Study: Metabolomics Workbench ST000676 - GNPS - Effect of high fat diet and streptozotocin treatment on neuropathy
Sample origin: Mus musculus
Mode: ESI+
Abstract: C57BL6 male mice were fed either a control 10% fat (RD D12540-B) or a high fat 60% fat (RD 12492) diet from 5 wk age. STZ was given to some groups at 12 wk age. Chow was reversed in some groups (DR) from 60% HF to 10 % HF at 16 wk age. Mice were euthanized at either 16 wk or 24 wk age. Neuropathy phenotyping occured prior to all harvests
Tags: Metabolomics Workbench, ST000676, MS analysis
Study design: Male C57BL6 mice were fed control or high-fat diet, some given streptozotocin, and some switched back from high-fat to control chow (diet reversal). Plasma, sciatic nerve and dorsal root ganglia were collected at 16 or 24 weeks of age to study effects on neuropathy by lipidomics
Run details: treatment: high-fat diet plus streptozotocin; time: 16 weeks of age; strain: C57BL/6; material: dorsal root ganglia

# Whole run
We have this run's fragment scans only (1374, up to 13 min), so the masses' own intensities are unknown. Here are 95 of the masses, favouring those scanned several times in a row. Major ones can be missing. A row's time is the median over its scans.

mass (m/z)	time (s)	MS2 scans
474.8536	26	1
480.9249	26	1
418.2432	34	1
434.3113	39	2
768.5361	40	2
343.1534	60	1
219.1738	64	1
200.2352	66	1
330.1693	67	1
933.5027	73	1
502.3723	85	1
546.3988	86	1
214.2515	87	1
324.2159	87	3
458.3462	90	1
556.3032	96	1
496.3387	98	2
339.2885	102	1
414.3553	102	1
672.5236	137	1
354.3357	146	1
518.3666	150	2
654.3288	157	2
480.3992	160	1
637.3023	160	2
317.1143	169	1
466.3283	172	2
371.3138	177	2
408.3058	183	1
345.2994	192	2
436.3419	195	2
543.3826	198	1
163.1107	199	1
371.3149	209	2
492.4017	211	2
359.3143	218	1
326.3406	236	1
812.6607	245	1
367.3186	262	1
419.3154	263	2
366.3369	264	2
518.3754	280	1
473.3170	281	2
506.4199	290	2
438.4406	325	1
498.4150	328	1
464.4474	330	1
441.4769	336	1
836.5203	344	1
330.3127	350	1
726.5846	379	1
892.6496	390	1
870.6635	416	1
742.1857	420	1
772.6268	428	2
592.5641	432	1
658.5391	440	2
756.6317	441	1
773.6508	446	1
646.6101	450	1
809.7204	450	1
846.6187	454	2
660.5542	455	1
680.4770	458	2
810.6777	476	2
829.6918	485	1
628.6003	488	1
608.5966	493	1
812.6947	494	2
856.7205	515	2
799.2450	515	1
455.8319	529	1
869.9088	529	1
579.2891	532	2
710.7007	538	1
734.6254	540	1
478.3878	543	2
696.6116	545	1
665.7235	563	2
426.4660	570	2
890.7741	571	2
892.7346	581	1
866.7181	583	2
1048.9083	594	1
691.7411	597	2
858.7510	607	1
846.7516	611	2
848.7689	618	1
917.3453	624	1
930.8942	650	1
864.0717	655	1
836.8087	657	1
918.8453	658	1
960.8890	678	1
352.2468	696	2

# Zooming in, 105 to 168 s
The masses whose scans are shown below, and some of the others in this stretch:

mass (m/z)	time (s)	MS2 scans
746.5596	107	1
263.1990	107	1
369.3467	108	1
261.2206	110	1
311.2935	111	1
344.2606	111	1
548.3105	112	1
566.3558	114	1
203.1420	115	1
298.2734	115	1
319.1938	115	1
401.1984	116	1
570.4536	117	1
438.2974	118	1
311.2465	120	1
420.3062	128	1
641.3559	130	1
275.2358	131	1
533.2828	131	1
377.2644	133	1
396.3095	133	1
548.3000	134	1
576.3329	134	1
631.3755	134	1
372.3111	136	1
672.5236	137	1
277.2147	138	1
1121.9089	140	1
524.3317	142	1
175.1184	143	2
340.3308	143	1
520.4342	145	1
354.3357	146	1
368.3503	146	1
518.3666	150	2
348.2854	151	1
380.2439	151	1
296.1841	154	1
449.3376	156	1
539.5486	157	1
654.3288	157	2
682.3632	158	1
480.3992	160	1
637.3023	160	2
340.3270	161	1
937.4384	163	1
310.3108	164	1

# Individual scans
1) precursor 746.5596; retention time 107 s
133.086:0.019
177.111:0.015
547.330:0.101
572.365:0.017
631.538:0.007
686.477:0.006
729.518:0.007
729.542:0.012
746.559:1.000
Ion C37H80NO13+, likely [M+NH4]+ of C37H76O13; structure open. Confidence 0.77. Class: Organooxygen compounds.
Candidates for C37H76O13 [M+NH4]+, with the chance of each:
  CCCCCCCCCCCCCOCCOCCOCCOCCOCCOCCOCCOCCOCCOCCOCCOCCO 0.12
  CCCCCCCCCCCC(C)OCCOCCOCCOCCOCCOCCOCCOCCOCCOCCOCCOCCO (in silico) 0.05
  none of these 0.83

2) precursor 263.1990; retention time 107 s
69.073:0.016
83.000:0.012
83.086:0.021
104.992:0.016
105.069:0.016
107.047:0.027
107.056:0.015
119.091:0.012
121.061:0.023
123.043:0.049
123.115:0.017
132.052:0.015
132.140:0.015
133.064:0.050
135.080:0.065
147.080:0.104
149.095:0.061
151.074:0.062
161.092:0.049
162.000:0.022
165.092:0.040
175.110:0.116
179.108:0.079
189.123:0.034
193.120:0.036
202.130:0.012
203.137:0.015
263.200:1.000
Ion C17H27O2+, likely [M+H]+ of C17H26O2; structure open. A better scan would help confirm this. Confidence 0.90.

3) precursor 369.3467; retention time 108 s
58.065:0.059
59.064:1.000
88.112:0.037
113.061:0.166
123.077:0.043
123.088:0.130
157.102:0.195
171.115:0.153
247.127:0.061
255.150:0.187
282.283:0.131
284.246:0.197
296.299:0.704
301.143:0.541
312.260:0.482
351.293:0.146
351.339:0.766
Fragments with one fitting formula: 157.102 C12H13+, 113.061 C6H9O2+, 58.065 C3H8N+.

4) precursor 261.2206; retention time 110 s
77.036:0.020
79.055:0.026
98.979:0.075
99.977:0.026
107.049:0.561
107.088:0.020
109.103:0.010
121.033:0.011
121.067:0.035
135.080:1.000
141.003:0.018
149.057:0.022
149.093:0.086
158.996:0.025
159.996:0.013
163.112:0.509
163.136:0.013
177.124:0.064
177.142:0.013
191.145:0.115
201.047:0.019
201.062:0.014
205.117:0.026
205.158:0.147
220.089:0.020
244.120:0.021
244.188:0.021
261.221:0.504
Mass differences fit C4H8 to 205.158. Tentative formulas, best first: C18H29O+ 0.86. Under C18H29O+: assigned product ions: 205.158 C14H21O+, 163.112 C11H15O+, 135.080 C9H11O+, 107.049 C7H7O+.

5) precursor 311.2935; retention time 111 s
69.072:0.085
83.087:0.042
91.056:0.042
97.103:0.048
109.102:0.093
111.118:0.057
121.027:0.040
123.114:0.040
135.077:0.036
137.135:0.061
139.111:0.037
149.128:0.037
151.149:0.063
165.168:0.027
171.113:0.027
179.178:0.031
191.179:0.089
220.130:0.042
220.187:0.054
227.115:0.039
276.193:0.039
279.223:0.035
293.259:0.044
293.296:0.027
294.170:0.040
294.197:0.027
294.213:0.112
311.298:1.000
Fragments with one fitting formula: 151.149 C11H19+.

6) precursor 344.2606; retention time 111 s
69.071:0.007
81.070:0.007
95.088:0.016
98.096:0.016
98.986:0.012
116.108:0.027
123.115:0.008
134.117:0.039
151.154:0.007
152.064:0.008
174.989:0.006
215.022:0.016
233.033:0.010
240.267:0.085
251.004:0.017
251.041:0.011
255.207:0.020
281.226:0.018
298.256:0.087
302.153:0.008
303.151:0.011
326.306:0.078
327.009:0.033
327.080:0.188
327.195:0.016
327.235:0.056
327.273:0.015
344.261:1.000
Mass differences fit NH3 to 327.235, CH2O2 to 298.256. Peaks explained: 327.235 C19H35O2S+, 298.256 C18H36NS+, 240.267 C16H34N+, 134.117 C6H16NO2+. Ion C19H38NO2S+, likely [M+H]+ of C19H37NO2S; structure open.

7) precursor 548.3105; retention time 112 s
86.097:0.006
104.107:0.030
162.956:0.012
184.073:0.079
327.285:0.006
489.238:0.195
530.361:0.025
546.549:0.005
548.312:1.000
Mass differences fit C3H9N to 489.238. Fragments with one fitting formula: 104.107 C5H14NO+.

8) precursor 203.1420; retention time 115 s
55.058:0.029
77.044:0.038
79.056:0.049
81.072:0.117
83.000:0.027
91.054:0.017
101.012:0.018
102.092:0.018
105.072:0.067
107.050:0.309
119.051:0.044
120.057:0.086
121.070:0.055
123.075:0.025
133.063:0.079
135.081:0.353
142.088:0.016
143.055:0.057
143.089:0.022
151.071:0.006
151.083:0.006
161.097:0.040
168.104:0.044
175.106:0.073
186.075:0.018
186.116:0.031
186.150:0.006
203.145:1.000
Mass differences fit H2O + NH3 to 168.104. Fragments with one fitting formula: 135.081 C9H11O+, 107.050 C7H7O+.

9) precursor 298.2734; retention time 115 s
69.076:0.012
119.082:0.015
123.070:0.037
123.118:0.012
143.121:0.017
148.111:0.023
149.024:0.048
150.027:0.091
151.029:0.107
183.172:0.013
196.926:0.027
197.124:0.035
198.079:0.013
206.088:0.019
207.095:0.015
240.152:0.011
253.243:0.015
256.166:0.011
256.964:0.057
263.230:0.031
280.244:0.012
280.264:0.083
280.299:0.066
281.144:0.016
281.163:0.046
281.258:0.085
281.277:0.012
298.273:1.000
Mass differences fit H2O to 280.264. Fragment formulas: 280.264 C18H34NO+, 148.111 C10H14N+. Tentative composition C18H36NO2+.

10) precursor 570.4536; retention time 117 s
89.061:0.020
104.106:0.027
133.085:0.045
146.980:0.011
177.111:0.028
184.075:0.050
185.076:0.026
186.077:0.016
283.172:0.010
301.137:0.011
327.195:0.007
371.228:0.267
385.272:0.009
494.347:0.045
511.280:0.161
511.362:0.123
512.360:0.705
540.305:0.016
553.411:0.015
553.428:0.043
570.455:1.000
Assigned ions: 553.428 C29H61O9+, 371.228 C16H35O9+, 133.085 C6H13O3+. Ion C29H64NO9+, likely [M+NH4]+ of C29H60O9; structure open.

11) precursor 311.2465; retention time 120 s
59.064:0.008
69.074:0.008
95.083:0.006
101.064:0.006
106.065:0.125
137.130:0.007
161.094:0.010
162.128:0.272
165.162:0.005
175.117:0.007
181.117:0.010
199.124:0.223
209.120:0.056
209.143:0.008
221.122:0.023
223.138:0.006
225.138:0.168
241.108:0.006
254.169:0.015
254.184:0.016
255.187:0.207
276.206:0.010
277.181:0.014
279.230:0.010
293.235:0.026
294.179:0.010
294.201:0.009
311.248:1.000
Fragments with one fitting formula: 162.128 C11H16N+, 106.065 C7H8N+.

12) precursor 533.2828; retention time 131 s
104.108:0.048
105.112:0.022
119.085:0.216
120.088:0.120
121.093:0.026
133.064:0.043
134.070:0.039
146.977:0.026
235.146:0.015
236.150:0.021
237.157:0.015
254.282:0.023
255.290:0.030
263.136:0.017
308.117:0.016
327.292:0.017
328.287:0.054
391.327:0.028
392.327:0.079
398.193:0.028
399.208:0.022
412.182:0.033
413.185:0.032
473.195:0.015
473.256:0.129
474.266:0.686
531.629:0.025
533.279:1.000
Fragments with one fitting formula: 134.070 C7H8N3+, 119.085 C9H11+, 104.108 C5H14NO+.

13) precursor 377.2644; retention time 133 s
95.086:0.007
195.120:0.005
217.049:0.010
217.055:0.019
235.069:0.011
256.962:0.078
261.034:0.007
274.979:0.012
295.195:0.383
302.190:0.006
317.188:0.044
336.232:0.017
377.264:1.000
The ion is C21H38NaO4+. This ion alone may not settle the call.

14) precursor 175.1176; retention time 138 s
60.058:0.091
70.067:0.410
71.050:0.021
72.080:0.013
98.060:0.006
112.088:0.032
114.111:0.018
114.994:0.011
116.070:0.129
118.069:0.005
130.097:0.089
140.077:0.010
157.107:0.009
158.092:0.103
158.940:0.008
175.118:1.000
Fragment formulas: 158.092 C6H12N3O2+, 116.070 C5H10NO2+. Level 2: Arginine | C6H14N4O2 | [M+H]+ | C(CNC(=N)N)CC(N)C(=O)O. Class: Organic acids and derivatives / Carboxylic acids and derivatives.

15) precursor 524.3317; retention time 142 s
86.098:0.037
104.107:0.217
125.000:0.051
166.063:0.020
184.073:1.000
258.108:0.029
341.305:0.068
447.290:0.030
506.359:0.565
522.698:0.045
Assigned product ions: 341.305 C21H41O3+, 184.073 C5H15NO4P+, 104.107 C5H14NO+. Ion C25H51NO8P+, likely [M+H]+ of C25H50NO8P; structure open. Confidence 0.74.

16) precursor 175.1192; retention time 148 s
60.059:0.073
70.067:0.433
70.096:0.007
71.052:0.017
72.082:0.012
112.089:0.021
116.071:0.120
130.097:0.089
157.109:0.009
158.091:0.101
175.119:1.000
Arginine, C6H14N4O2, [M+H]+, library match (level 2). SMILES N=C(N)NCCCC(N)C(=O)O Isomers are not excluded. Compound class: Organic acids and derivatives / Carboxylic acids and derivatives.

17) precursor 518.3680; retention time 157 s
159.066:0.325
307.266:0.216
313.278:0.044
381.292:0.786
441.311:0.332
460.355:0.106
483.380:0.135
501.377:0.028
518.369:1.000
Tentative composition C27H52NO8+. A better scan would help confirm this.

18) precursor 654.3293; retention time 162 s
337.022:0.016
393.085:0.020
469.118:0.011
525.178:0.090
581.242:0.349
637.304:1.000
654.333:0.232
Mass differences fit NH3 to 637.304. Fragments: 637.304 C33H51O8P2+, 581.242 C29H43O8P2+, 525.178 C25H35O8P2+. [M+NH4]+ of C33H50O8P2; best candidate, uncertain: CC(C)(C)c1ccc(OP2(=O)OCC3(CO2)COP(=O)(Oc2ccc(C(C)(C)C)cc2C(C)(C)C)OC3)c(C(C)(C)C)c1. Confidence 0.63.
Candidates for C33H50O8P2 [M+NH4]+, with the chance of each:
  CC(C)(C)c1ccc(OP2(=O)OCC3(CO2)COP(=O)(Oc2ccc(C(C)(C)C)cc2C(C)(C)C)OC3)c(C(C)(C)C)c1 0.63
  none of these 0.37

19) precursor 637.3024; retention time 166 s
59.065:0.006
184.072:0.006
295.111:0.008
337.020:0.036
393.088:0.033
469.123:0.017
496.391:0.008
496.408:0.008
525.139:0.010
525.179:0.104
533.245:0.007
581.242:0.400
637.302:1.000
Appears at about the same time as scan 18, and the two masses fit one molecule, C33H50O8P2, as [M+NH4]+ there and [M+H]+ here. So this ion is probably C33H51O8P2+.

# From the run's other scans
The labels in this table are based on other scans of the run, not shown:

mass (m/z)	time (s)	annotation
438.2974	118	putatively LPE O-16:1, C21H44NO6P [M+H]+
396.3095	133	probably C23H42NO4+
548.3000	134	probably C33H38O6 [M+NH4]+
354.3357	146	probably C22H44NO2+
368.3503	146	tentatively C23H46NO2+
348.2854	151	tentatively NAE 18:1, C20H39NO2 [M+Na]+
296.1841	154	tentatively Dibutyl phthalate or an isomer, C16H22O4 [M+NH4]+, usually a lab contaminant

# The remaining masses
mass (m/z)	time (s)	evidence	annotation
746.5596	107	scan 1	probably C37H76O13 [M+NH4]+
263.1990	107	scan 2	probably C17H26O2 [M+H]+
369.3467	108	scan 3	not assigned
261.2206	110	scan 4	not assigned
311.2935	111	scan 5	not assigned
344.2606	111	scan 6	probably C19H37NO2S [M+H]+
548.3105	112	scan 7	not assigned
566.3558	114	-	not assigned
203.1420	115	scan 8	not assigned
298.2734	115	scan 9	tentatively C18H36NO2+
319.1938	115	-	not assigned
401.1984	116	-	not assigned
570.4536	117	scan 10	probably C29H60O9 [M+NH4]+
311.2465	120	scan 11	not assigned
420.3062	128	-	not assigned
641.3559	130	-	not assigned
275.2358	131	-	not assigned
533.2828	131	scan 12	not assigned
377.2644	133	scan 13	probably C21H38NaO4+
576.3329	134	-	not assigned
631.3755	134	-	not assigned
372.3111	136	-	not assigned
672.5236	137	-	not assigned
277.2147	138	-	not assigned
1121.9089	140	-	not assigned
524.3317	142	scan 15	probably C25H50NO8P [M+H]+
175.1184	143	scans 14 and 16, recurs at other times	putatively Arginine, C6H14N4O2 [M+H]+ (perhaps background, or a peak's tail)
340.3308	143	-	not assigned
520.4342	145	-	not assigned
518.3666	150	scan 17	tentatively C27H52NO8+
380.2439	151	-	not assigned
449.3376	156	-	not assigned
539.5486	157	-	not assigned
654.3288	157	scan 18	tentatively CC(C)(C)c1ccc(OP2(=O)OCC3(CO2)COP(=O)(Oc2ccc(C(C)(C)C)cc2C(C)(C)C)OC3)c(C(C)(C)C)c1, C33H50O8P2 [M+NH4]+, usually a lab contaminant
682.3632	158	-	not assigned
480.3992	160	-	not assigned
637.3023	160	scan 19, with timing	probably [M+H]+ of the molecule that gives 654.3288 (C33H50O8P2), usually a lab contaminant
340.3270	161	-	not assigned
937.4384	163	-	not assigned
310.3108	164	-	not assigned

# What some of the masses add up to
- At 157 s, 2 masses probably come from one molecule, tentatively CC(C)(C)c1ccc(OP2(=O)OCC3(CO2)COP(=O)(Oc2ccc(C(C)(C)C)cc2C(C)(C)C)OC3)c(C(C)(C)C)c1 (C33H50O8P2), usually a lab contaminant: 654.3288 [M+NH4]+ and 637.3023 [M+H]+.